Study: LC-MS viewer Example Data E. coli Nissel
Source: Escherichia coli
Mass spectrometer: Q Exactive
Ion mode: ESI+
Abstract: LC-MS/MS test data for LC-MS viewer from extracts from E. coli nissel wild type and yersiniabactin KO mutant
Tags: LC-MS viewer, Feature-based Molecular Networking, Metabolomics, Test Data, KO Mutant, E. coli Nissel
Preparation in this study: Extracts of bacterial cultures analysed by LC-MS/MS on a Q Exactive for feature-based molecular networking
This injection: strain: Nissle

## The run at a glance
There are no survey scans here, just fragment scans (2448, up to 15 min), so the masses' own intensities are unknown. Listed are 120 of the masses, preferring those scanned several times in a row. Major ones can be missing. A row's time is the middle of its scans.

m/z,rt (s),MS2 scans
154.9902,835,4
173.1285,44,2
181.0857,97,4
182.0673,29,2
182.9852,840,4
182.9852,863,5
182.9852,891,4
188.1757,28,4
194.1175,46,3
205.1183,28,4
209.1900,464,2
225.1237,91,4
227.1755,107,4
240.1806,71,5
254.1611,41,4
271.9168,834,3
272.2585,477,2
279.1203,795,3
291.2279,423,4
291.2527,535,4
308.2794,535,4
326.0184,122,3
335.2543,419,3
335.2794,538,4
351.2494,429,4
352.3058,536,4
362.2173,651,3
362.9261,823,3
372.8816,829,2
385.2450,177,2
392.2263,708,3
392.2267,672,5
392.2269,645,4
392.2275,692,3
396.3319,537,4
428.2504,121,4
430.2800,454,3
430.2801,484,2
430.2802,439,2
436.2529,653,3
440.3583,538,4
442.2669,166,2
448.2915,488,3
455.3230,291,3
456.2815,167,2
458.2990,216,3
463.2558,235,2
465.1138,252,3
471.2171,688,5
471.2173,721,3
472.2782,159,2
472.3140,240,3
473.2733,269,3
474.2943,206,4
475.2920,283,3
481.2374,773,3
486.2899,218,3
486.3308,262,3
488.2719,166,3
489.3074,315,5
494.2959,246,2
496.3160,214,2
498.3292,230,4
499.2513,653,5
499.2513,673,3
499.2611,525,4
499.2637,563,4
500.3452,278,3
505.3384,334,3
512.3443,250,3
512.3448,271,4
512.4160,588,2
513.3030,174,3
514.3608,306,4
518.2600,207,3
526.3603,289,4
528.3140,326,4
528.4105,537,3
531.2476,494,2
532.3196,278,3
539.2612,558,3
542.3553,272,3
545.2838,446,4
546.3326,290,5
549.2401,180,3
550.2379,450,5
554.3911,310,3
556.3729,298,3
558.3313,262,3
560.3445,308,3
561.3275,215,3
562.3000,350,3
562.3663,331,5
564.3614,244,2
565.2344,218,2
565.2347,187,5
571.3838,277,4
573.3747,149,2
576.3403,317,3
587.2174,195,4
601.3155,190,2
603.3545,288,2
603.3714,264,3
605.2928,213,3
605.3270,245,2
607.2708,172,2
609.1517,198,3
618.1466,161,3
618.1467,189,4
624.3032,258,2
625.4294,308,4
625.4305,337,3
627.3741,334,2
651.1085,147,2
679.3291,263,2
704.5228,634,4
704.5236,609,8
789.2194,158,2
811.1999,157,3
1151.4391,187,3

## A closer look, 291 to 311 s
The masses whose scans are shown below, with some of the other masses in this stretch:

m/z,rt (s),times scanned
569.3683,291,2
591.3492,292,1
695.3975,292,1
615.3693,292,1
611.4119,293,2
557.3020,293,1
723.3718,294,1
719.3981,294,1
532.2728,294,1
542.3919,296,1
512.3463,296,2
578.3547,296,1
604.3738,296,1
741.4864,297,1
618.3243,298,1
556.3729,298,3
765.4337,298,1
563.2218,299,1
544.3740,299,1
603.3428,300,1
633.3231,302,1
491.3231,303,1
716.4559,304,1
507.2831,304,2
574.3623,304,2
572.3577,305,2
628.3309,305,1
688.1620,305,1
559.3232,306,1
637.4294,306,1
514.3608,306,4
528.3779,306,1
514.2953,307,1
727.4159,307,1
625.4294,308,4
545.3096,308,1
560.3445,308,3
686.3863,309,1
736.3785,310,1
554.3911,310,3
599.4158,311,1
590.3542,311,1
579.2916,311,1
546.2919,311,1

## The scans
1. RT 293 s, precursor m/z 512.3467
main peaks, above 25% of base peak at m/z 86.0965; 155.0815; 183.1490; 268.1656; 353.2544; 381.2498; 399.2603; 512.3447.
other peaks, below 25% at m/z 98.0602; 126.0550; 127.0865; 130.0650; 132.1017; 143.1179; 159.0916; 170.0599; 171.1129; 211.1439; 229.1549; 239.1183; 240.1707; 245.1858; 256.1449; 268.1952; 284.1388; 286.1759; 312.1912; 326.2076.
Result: Likely formula C25H45N5O6 ([M+H]+, ion C25H46N5O6+).
Peak formulas, by exact mass: 86.0965 C5H12N+; 98.0602 C5H8NO+; 127.0865 C6H11N2O+; 130.0650 C9H8N+; 143.1179 C7H15N2O+; 155.0815 C7H11N2O2+; 159.0916 C10H11N2+; 171.1129 C8H15N2O2+; 183.1490 C10H19N2O+; 211.1439 C11H19N2O2+; 229.1549 C11H21N2O3+; 239.1183 C15H15N2O+; 240.1707 C12H22N3O2+; 245.1858 C12H25N2O3+; 256.1449 C15H18N3O+; 268.1656 C13H22N3O3+; 286.1759 C13H24N3O4+; 326.2076 C16H28N3O4+; 353.2544 C18H33N4O3+; 381.2498 C19H33N4O4+; 399.2603 C19H35N4O5+; 512.3447 precursor

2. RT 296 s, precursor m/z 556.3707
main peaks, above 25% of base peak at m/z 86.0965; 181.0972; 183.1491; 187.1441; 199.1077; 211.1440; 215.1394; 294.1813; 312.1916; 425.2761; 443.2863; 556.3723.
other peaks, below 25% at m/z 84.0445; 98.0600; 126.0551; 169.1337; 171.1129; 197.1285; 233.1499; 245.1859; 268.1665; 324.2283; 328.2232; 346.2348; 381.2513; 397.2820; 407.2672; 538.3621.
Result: Likely formula C27H49N5O7 ([M+H]+, ion C27H50N5O7+). Likely class: Polypeptides.
Peak formulas, by exact mass: 84.0445 C4H6NO+; 86.0965 C5H12N+; 98.0600 C5H8NO+; 126.0551 C6H8NO2+; 169.1337 C9H17N2O+; 171.1129 C8H15N2O2+; 181.0972 C9H13N2O2+; 183.1491 C10H19N2O+; 187.1441 C9H19N2O2+; 197.1285 C10H17N2O2+; 199.1077 C9H15N2O3+; 211.1440 C11H19N2O2+; 215.1394 C10H19N2O3+; 233.1499 C10H21N2O4+; 245.1859 C12H25N2O3+; 268.1665 C13H22N3O3+; 294.1813 C15H24N3O3+; 312.1916 C15H26N3O4+; 324.2283 C17H30N3O3+; 328.2232 C16H30N3O4+; 346.2348 C16H32N3O5+; 397.2820 C20H37N4O4+; 425.2761 C21H37N4O5+; 443.2863 C21H39N4O6+; 538.3621 C27H48N5O6+ (H2O lost); 556.3723 precursor

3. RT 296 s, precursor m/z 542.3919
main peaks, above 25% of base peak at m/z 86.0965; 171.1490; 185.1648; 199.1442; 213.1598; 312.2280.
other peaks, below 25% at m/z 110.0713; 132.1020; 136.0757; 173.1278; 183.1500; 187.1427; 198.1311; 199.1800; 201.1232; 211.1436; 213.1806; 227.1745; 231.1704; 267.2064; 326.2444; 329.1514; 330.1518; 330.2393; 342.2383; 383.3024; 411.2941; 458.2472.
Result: Likely formula C27H51N5O6 ([M+H]+, ion C27H52N5O6+).
Peak formulas, by exact mass: 86.0965 C5H12N+; 110.0713 C5H8N3+; 136.0757 C8H10NO+; 171.1490 C9H19N2O+; 173.1278 C8H17N2O2+; 183.1500 C10H19N2O+; 185.1648 C10H21N2O+; 199.1442 C10H19N2O2+; 211.1436 C11H19N2O2+; 213.1598 C11H21N2O2+; 231.1704 C11H23N2O3+; 267.2064 C15H27N2O2+; 312.2280 C16H30N3O3+; 330.2393 C16H32N3O4+

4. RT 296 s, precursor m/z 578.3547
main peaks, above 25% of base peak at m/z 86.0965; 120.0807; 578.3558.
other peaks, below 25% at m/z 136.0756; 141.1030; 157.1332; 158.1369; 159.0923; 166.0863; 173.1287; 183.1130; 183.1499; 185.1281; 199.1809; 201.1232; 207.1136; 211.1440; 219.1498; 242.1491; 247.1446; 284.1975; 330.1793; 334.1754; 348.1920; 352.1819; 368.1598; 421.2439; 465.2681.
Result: Comes out with scan 2, and together they fit one molecule, C27H49N5O7, as [M+H]+ there and [M+Na]+ here. So this ion is probably C27H49N5NaO7+.
Peak formulas, by exact mass: 86.0965 C5H12N+; 120.0807 C8H10N+; 136.0756 C8H10NO+; 141.1030 C7H13N2O+; 157.1332 C8H17N2O+; 159.0923 C10H11N2+; 166.0863 C9H12NO2+; 173.1287 C8H17N2O2+; 183.1130 C9H15N2O2+; 183.1499 C10H19N2O+; 185.1281 C9H17N2O2+; 199.1809 C11H23N2O+; 201.1232 C9H17N2O3+; 211.1440 C11H19N2O2+; 219.1498 C13H19N2O+; 330.1793 C16H25N3NaO3+; 348.1920 C18H26N3O4+; 465.2681 C21H38N4NaO6+; 578.3558 precursor

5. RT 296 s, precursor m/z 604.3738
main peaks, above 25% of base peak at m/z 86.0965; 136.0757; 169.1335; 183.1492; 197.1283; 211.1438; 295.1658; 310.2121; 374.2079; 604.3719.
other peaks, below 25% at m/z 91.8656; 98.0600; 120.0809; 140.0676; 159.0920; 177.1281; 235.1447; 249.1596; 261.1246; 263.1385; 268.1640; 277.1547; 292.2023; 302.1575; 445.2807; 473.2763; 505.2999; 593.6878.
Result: Fragments with one fitting formula: 159.0920 C10H11N2+, 136.0757 C8H10NO+, 120.0809 C8H10N+, 86.0965 C5H12N+. Often a marker: 136.0757 (tyrosine immonium), 86.0965 (leucine or isoleucine immonium); isomers are possible. Candidate ion formulas, none certain: C36H50N3O5+ 0.09. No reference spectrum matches.

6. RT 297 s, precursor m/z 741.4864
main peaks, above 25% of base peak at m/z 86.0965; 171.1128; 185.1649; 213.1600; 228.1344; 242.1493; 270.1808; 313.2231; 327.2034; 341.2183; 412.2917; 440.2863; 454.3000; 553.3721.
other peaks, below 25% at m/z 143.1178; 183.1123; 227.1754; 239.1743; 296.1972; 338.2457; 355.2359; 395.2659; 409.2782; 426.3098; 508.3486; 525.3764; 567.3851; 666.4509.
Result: Likely formula C35H64N8O9 ([M+H]+, ion C35H65N8O9+).
Peak formulas, by exact mass: 86.0965 C5H12N+; 143.1178 C7H15N2O+; 171.1128 C8H15N2O2+; 183.1123 C9H15N2O2+; 185.1649 C10H21N2O+; 213.1600 C11H21N2O2+; 227.1754 C12H23N2O2+; 228.1344 C10H18N3O3+; 242.1493 C11H20N3O3+; 270.1808 C13H24N3O3+; 296.1972 C15H26N3O3+; 313.2231 C15H29N4O3+

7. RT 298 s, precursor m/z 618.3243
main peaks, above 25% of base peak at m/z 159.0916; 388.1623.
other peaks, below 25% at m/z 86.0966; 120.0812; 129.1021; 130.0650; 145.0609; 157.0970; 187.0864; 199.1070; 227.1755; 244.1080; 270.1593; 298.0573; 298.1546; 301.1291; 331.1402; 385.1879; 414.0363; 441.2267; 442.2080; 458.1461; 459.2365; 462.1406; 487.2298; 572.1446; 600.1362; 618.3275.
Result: Ion formula probably C29H44N7O8+.
Peak formulas, by exact mass: 86.0966 C5H12N+; 120.0812 C8H10N+; 129.1021 C6H13N2O+; 130.0650 C9H8N+; 145.0609 C5H9N2O3+; 157.0970 C7H13N2O2+; 159.0916 C10H11N2+; 187.0864 C11H11N2O+; 199.1070 C9H15N2O3+; 227.1755 C12H23N2O2+; 244.1080 C13H14N3O2+; 270.1593 C16H20N3O+; 298.1546 C17H20N3O2+; 385.1879 C20H25N4O4+; 388.1623 C18H22N5O5+; 442.2080 C22H28N5O5+; 487.2298 C23H31N6O6+; 618.3275 precursor

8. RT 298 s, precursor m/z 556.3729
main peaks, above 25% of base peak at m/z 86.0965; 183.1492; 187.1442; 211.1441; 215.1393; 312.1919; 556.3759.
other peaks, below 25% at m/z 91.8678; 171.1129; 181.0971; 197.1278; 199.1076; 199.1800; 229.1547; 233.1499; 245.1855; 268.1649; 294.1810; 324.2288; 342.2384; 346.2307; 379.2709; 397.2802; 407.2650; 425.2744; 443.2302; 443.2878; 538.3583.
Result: Likely formula C27H49N5O7 ([M+H]+, ion C27H50N5O7+).
Peak formulas, by exact mass: 86.0965 C5H12N+; 171.1129 C8H15N2O2+; 181.0971 C9H13N2O2+; 183.1492 C10H19N2O+; 187.1442 C9H19N2O2+; 197.1278 C10H17N2O2+; 199.1076 C9H15N2O3+; 199.1800 C11H23N2O+; 211.1441 C11H19N2O2+; 215.1393 C10H19N2O3+; 229.1547 C11H21N2O3+; 233.1499 C10H21N2O4+; 245.1855 C12H25N2O3+; 268.1649 C13H22N3O3+; 294.1810 C15H24N3O3+; 312.1919 C15H26N3O4+; 324.2288 C17H30N3O3+; 342.2384 C17H32N3O4+; 397.2802 C20H37N4O4+; 407.2650 C21H35N4O4+; 425.2744 C21H37N4O5+; 538.3583 C27H48N5O6+ (H2O lost); 556.3759 precursor

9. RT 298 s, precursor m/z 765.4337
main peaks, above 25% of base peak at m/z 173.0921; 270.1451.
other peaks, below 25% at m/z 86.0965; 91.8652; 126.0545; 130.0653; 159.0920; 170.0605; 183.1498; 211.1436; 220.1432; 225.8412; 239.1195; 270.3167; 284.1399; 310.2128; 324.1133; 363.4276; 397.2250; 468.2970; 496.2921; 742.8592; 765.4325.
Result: Fragments with one fitting formula: 173.0921 C7H13N2O3+, 159.0920 C10H11N2+, 130.0653 C9H8N+, 86.0965 C5H12N+. Often a marker: 159.0920 (tryptophan immonium); isomers are possible. No formula scored well. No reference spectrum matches.

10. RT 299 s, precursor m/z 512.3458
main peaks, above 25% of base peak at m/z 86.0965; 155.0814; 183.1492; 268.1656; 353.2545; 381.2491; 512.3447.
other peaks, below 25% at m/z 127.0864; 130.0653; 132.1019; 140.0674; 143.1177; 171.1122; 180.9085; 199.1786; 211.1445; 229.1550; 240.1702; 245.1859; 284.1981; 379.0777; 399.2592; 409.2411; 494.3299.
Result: Likely formula C25H45N5O6 ([M+H]+, ion C25H46N5O6+).
Peak formulas, by exact mass: 86.0965 C5H12N+; 127.0864 C6H11N2O+; 132.1019 C6H14NO2+; 143.1177 C7H15N2O+; 155.0814 C7H11N2O2+; 171.1122 C8H15N2O2+; 183.1492 C10H19N2O+; 211.1445 C11H19N2O2+; 229.1550 C11H21N2O3+; 240.1702 C12H22N3O2+; 245.1859 C12H25N2O3+; 268.1656 C13H22N3O3+; 353.2545 C18H33N4O3+; 381.2491 C19H33N4O4+; 399.2592 C19H35N4O5+; 512.3447 precursor

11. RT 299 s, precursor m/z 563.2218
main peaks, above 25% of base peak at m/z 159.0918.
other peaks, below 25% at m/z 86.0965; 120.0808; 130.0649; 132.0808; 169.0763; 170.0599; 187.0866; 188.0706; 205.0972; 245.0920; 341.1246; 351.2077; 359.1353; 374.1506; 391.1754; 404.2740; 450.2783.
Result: Likely formula C28H30N6O7 ([M+H]+, ion C28H31N6O7+). Likely class: Polypeptides.
Peak formulas, by exact mass: 86.0965 C5H12N+; 132.0808 C9H10N+; 159.0918 C10H11N2+; 187.0866 C11H11N2O+; 188.0706 C11H10NO2+; 245.0920 C13H13N2O3+; 359.1353 C17H19N4O5+
Candidates for C28H30N6O7 [M+H]+, with the chance of each: 0.09 NC(CC(=O)O)C(=O)NCC(=O)NC(Cc1c[nH]c2ccccc12)C(=O)NC(Cc1c[nH]c2ccccc12)C(=O)O (in silico); 0.03 NCC(=O)NC(CC(=O)O)C(=O)NC(Cc1c[nH]c2ccccc12)C(=O)NC(Cc1c[nH]c2ccccc12)C(=O)O (in silico); 0.88 none of these

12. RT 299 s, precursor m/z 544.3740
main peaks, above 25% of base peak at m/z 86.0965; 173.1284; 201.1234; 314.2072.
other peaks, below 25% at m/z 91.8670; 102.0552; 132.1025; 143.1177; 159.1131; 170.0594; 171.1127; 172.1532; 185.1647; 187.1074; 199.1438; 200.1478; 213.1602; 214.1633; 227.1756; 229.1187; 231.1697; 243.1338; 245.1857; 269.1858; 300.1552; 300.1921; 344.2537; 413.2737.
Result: Ion formula probably C26H50N5O7+. Another ion of the same compound would help confirm this.
Peak formulas, by exact mass: 86.0965 C5H12N+; 143.1177 C7H15N2O+; 159.1131 C7H15N2O2+; 171.1127 C8H15N2O2+; 173.1284 C8H17N2O2+; 185.1647 C10H21N2O+; 187.1074 C8H15N2O3+; 199.1438 C10H19N2O2+; 201.1234 C9H17N2O3+; 213.1602 C11H21N2O2+; 227.1756 C12H23N2O2+; 229.1187 C10H17N2O4+; 231.1697 C11H23N2O3+; 245.1857 C12H25N2O3+; 269.1858 C14H25N2O3+; 300.1552 C13H22N3O5+; 300.1921 C14H26N3O4+; 314.2072 C15H28N3O4+

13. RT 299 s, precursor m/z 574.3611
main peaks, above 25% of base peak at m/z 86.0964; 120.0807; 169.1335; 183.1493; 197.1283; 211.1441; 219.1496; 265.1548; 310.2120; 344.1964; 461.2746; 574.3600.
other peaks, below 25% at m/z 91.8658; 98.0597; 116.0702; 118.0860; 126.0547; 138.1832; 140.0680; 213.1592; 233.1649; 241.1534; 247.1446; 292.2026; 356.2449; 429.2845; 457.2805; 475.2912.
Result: Likely formula C30H47N5O6 ([M+H]+, ion C30H48N5O6+). Likely class: Polypeptides.
Peak formulas, by exact mass: 86.0964 C5H12N+; 98.0597 C5H8NO+; 116.0702 C5H10NO2+; 120.0807 C8H10N+; 126.0547 C6H8NO2+; 169.1335 C9H17N2O+; 183.1493 C10H19N2O+; 197.1283 C10H17N2O2+; 211.1441 C11H19N2O2+; 213.1592 C11H21N2O2+; 219.1496 C13H19N2O+; 247.1446 C14H19N2O2+; 265.1548 C14H21N2O3+; 292.2026 C16H26N3O2+; 310.2120 C16H28N3O3+; 344.1964 C19H26N3O3+; 429.2845 C24H37N4O3+; 457.2805 C25H37N4O4+; 461.2746 C24H37N4O5+; 475.2912 C25H39N4O5+ (C5H9NO lost); 574.3600 precursor

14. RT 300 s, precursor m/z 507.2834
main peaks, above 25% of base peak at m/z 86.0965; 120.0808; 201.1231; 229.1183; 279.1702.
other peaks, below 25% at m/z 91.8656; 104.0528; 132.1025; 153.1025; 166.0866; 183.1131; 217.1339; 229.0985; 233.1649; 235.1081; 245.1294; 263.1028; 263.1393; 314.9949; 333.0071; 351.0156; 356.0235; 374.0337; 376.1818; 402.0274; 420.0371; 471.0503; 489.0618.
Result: Likely formula C25H38N4O7 ([M+H]+, ion C25H39N4O7+).
Peak formulas, by exact mass: 86.0965 C5H12N+; 120.0808 C8H10N+; 166.0866 C9H12NO2+; 183.1131 C9H15N2O2+; 201.1231 C9H17N2O3+; 217.1339 C13H17N2O+; 229.1183 C10H17N2O4+; 235.1081 C12H15N2O3+; 245.1294 C14H17N2O2+; 263.1028 C13H15N2O4+; 263.1393 C14H19N2O3+; 279.1702 C15H23N2O3+

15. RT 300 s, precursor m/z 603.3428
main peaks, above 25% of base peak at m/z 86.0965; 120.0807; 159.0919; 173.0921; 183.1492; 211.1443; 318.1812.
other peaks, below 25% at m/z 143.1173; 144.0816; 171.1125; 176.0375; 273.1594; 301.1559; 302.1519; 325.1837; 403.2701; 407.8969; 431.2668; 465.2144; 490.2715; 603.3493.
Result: Fragments with one fitting formula: 173.0921 C7H13N2O3+, 159.0919 C10H11N2+, 144.0816 C10H10N+, 120.0807 C8H10N+, 86.0965 C5H12N+. Often a marker: 159.0919 (tryptophan immonium), 120.0807 (phenylalanine immonium), 86.0965 (leucine or isoleucine immonium); isomers are possible. Candidate ion formulas, none certain: C36H47N2O6+ 0.09. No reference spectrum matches.

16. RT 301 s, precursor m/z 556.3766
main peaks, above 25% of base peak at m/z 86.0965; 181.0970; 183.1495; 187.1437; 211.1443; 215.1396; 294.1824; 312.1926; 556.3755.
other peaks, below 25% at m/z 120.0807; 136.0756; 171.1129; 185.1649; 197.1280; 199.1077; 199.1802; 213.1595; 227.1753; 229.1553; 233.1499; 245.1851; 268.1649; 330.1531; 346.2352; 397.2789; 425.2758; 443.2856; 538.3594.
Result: Fragments with one fitting formula: 171.1129 C8H15N2O2+, 120.0807 C8H10N+, 86.0965 C5H12N+. Often a marker: 86.0965 (leucine or isoleucine immonium); isomers are possible. No formula scored well. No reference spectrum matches.

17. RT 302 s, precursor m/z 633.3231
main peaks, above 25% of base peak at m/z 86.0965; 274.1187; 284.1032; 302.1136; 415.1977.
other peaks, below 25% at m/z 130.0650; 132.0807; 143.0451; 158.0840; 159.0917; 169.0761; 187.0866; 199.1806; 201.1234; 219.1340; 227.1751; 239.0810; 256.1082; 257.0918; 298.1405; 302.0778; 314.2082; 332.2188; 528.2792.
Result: Likely formula C30H44N6O9 ([M+H]+, ion C30H45N6O9+). Likely class: Polypeptides.
Peak formulas, by exact mass: 86.0965 C5H12N+; 130.0650 C9H8N+; 132.0807 C9H10N+; 143.0451 C5H7N2O3+; 159.0917 C10H11N2+; 169.0761 C11H9N2+; 187.0866 C11H11N2O+; 199.1806 C11H23N2O+; 219.1340 C9H19N2O4+; 227.1751 C12H23N2O2+; 256.1082 C14H14N3O2+; 274.1187 C14H16N3O3+; 284.1032 C15H14N3O3+; 298.1405 C13H20N3O5+; 302.1136 C15H16N3O4+

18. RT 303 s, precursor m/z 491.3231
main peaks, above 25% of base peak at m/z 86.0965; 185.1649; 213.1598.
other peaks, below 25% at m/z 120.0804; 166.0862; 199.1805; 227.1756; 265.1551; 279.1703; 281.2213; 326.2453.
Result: Likely formula C26H42N4O5 ([M+H]+, ion C26H43N4O5+). Likely class: Polypeptides.
Peak formulas, by exact mass: 86.0965 C5H12N+; 166.0862 C9H12NO2+; 185.1649 C10H21N2O+; 199.1805 C11H23N2O+; 213.1598 C11H21N2O2+; 227.1756 C12H23N2O2+; 265.1551 C14H21N2O3+; 279.1703 C15H23N2O3+
Candidates for C26H42N4O5 [M+H]+, with the chance of each: 0.06 CC(C)CC(N)C(=O)NC(C(=O)NC(CC(C)C)C(=O)NC(Cc1ccccc1)C(=O)O)C(C)C (in silico); 0.05 CC(C)CC(N)C(=O)NC(CC(C)C)C(=O)NC(C(=O)NC(Cc1ccccc1)C(=O)O)C(C)C; 0.89 none of these

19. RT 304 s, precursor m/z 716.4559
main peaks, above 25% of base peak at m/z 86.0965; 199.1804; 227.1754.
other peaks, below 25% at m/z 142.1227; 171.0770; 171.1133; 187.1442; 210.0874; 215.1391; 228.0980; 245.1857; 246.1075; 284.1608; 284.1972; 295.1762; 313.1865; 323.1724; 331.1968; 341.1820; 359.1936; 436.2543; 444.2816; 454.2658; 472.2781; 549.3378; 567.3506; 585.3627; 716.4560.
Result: Likely formula C33H61N7O10 ([M+H]+, ion C33H62N7O10+). Likely class: Carboxylic acids and derivatives.
Peak formulas, by exact mass: 86.0965 C5H12N+; 142.1227 C8H16NO+; 171.0770 C7H11N2O3+; 171.1133 C8H15N2O2+; 187.1442 C9H19N2O2+; 199.1804 C11H23N2O+; 210.0874 C9H12N3O3+; 215.1391 C10H19N2O3+; 227.1754 C12H23N2O2+; 228.0980 C9H14N3O4+; 245.1857 C12H25N2O3+; 284.1972 C14H26N3O3+; 323.1724 C15H23N4O4+; 331.1968 C14H27N4O5+; 359.1936 C15H27N4O6+; 549.3378 C26H49N2O10+; 716.4560 precursor

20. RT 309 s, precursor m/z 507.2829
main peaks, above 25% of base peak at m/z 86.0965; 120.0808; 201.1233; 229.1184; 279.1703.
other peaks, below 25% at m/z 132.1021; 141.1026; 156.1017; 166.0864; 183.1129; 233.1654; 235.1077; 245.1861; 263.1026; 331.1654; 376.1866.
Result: Likely formula C25H38N4O7 ([M+H]+, ion C25H39N4O7+).
Peak formulas, by exact mass: 86.0965 C5H12N+; 120.0808 C8H10N+; 183.1129 C9H15N2O2+; 201.1233 C9H17N2O3+; 229.1184 C10H17N2O4+; 235.1077 C12H15N2O3+; 263.1026 C13H15N2O4+; 279.1703 C15H23N2O3+

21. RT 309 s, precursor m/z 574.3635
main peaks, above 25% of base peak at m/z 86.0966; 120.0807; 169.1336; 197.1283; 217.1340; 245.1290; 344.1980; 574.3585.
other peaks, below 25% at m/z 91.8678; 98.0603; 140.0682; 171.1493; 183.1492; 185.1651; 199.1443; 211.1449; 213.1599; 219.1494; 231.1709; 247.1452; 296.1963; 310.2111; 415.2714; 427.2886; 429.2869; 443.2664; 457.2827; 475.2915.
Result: Likely formula C30H47N5O6 ([M+H]+, ion C30H48N5O6+). Likely class: Polypeptides. A better scan would help confirm this.
Peak formulas, by exact mass: 86.0966 C5H12N+; 98.0603 C5H8NO+; 120.0807 C8H10N+; 169.1336 C9H17N2O+; 171.1493 C9H19N2O+; 183.1492 C10H19N2O+; 185.1651 C10H21N2O+; 197.1283 C10H17N2O2+; 199.1443 C10H19N2O2+; 211.1449 C11H19N2O2+; 213.1599 C11H21N2O2+; 217.1340 C13H17N2O+; 219.1494 C13H19N2O+; 231.1709 C11H23N2O3+; 245.1290 C14H17N2O2+; 247.1452 C14H19N2O2+; 296.1963 C15H26N3O3+; 310.2111 C16H28N3O3+; 344.1980 C19H26N3O3+; 415.2714 C23H35N4O3+; 429.2869 C24H37N4O3+; 443.2664 C24H35N4O4+; 475.2915 C25H39N4O5+ (C5H9NO lost); 574.3585 precursor

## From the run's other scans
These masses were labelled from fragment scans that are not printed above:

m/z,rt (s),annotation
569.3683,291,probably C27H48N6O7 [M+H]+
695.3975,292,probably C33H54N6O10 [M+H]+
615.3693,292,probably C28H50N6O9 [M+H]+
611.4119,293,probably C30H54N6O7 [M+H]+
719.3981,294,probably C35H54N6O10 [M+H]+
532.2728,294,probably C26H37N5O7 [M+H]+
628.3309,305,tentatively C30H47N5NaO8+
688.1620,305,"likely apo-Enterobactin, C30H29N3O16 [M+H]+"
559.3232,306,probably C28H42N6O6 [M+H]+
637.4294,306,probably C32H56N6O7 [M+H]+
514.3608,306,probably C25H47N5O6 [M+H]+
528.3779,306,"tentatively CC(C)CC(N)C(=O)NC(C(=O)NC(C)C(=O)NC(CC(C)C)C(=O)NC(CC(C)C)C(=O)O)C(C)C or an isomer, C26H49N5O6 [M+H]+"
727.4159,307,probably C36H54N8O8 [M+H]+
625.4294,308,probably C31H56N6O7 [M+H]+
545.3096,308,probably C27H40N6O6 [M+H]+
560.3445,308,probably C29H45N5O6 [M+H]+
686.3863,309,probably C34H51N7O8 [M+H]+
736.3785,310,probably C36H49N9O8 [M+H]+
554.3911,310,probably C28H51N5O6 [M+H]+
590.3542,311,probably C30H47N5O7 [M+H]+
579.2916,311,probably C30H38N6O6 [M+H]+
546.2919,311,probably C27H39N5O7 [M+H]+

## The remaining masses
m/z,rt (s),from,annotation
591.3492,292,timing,probably [M+Na]+ of the molecule that gives 569.3683 (C27H48N6O7)
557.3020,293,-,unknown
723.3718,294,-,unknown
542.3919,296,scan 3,probably C27H51N5O6 [M+H]+
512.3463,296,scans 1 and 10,probably C25H45N5O6 [M+H]+
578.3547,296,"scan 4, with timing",probably [M+Na]+ of the molecule that gives 556.3729 (C27H49N5O7)
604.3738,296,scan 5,unknown
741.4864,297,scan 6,probably C35H64N8O9 [M+H]+
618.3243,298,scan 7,tentatively C29H44N7O8+
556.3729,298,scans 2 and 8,probably C27H49N5O7 [M+H]+
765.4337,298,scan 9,unknown
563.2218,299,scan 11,probably C28H30N6O7 [M+H]+
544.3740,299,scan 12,tentatively C26H50N5O7+
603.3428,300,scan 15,unknown
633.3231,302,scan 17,probably C30H44N6O9 [M+H]+
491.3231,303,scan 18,probably C26H42N4O5 [M+H]+
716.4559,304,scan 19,probably C33H61N7O10 [M+H]+
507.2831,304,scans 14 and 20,probably C25H38N4O7 [M+H]+
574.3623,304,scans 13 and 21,probably C30H47N5O6 [M+H]+
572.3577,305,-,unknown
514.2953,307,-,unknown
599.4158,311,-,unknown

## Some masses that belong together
- At 291 s, 2 masses probably come from one molecule, C27H48N6O7: 569.3683 [M+H]+ and 591.3492 [M+Na]+.
- At 298 s, 2 masses probably come from one molecule, C27H49N5O7: 556.3729 [M+H]+ and 578.3547 [M+Na]+.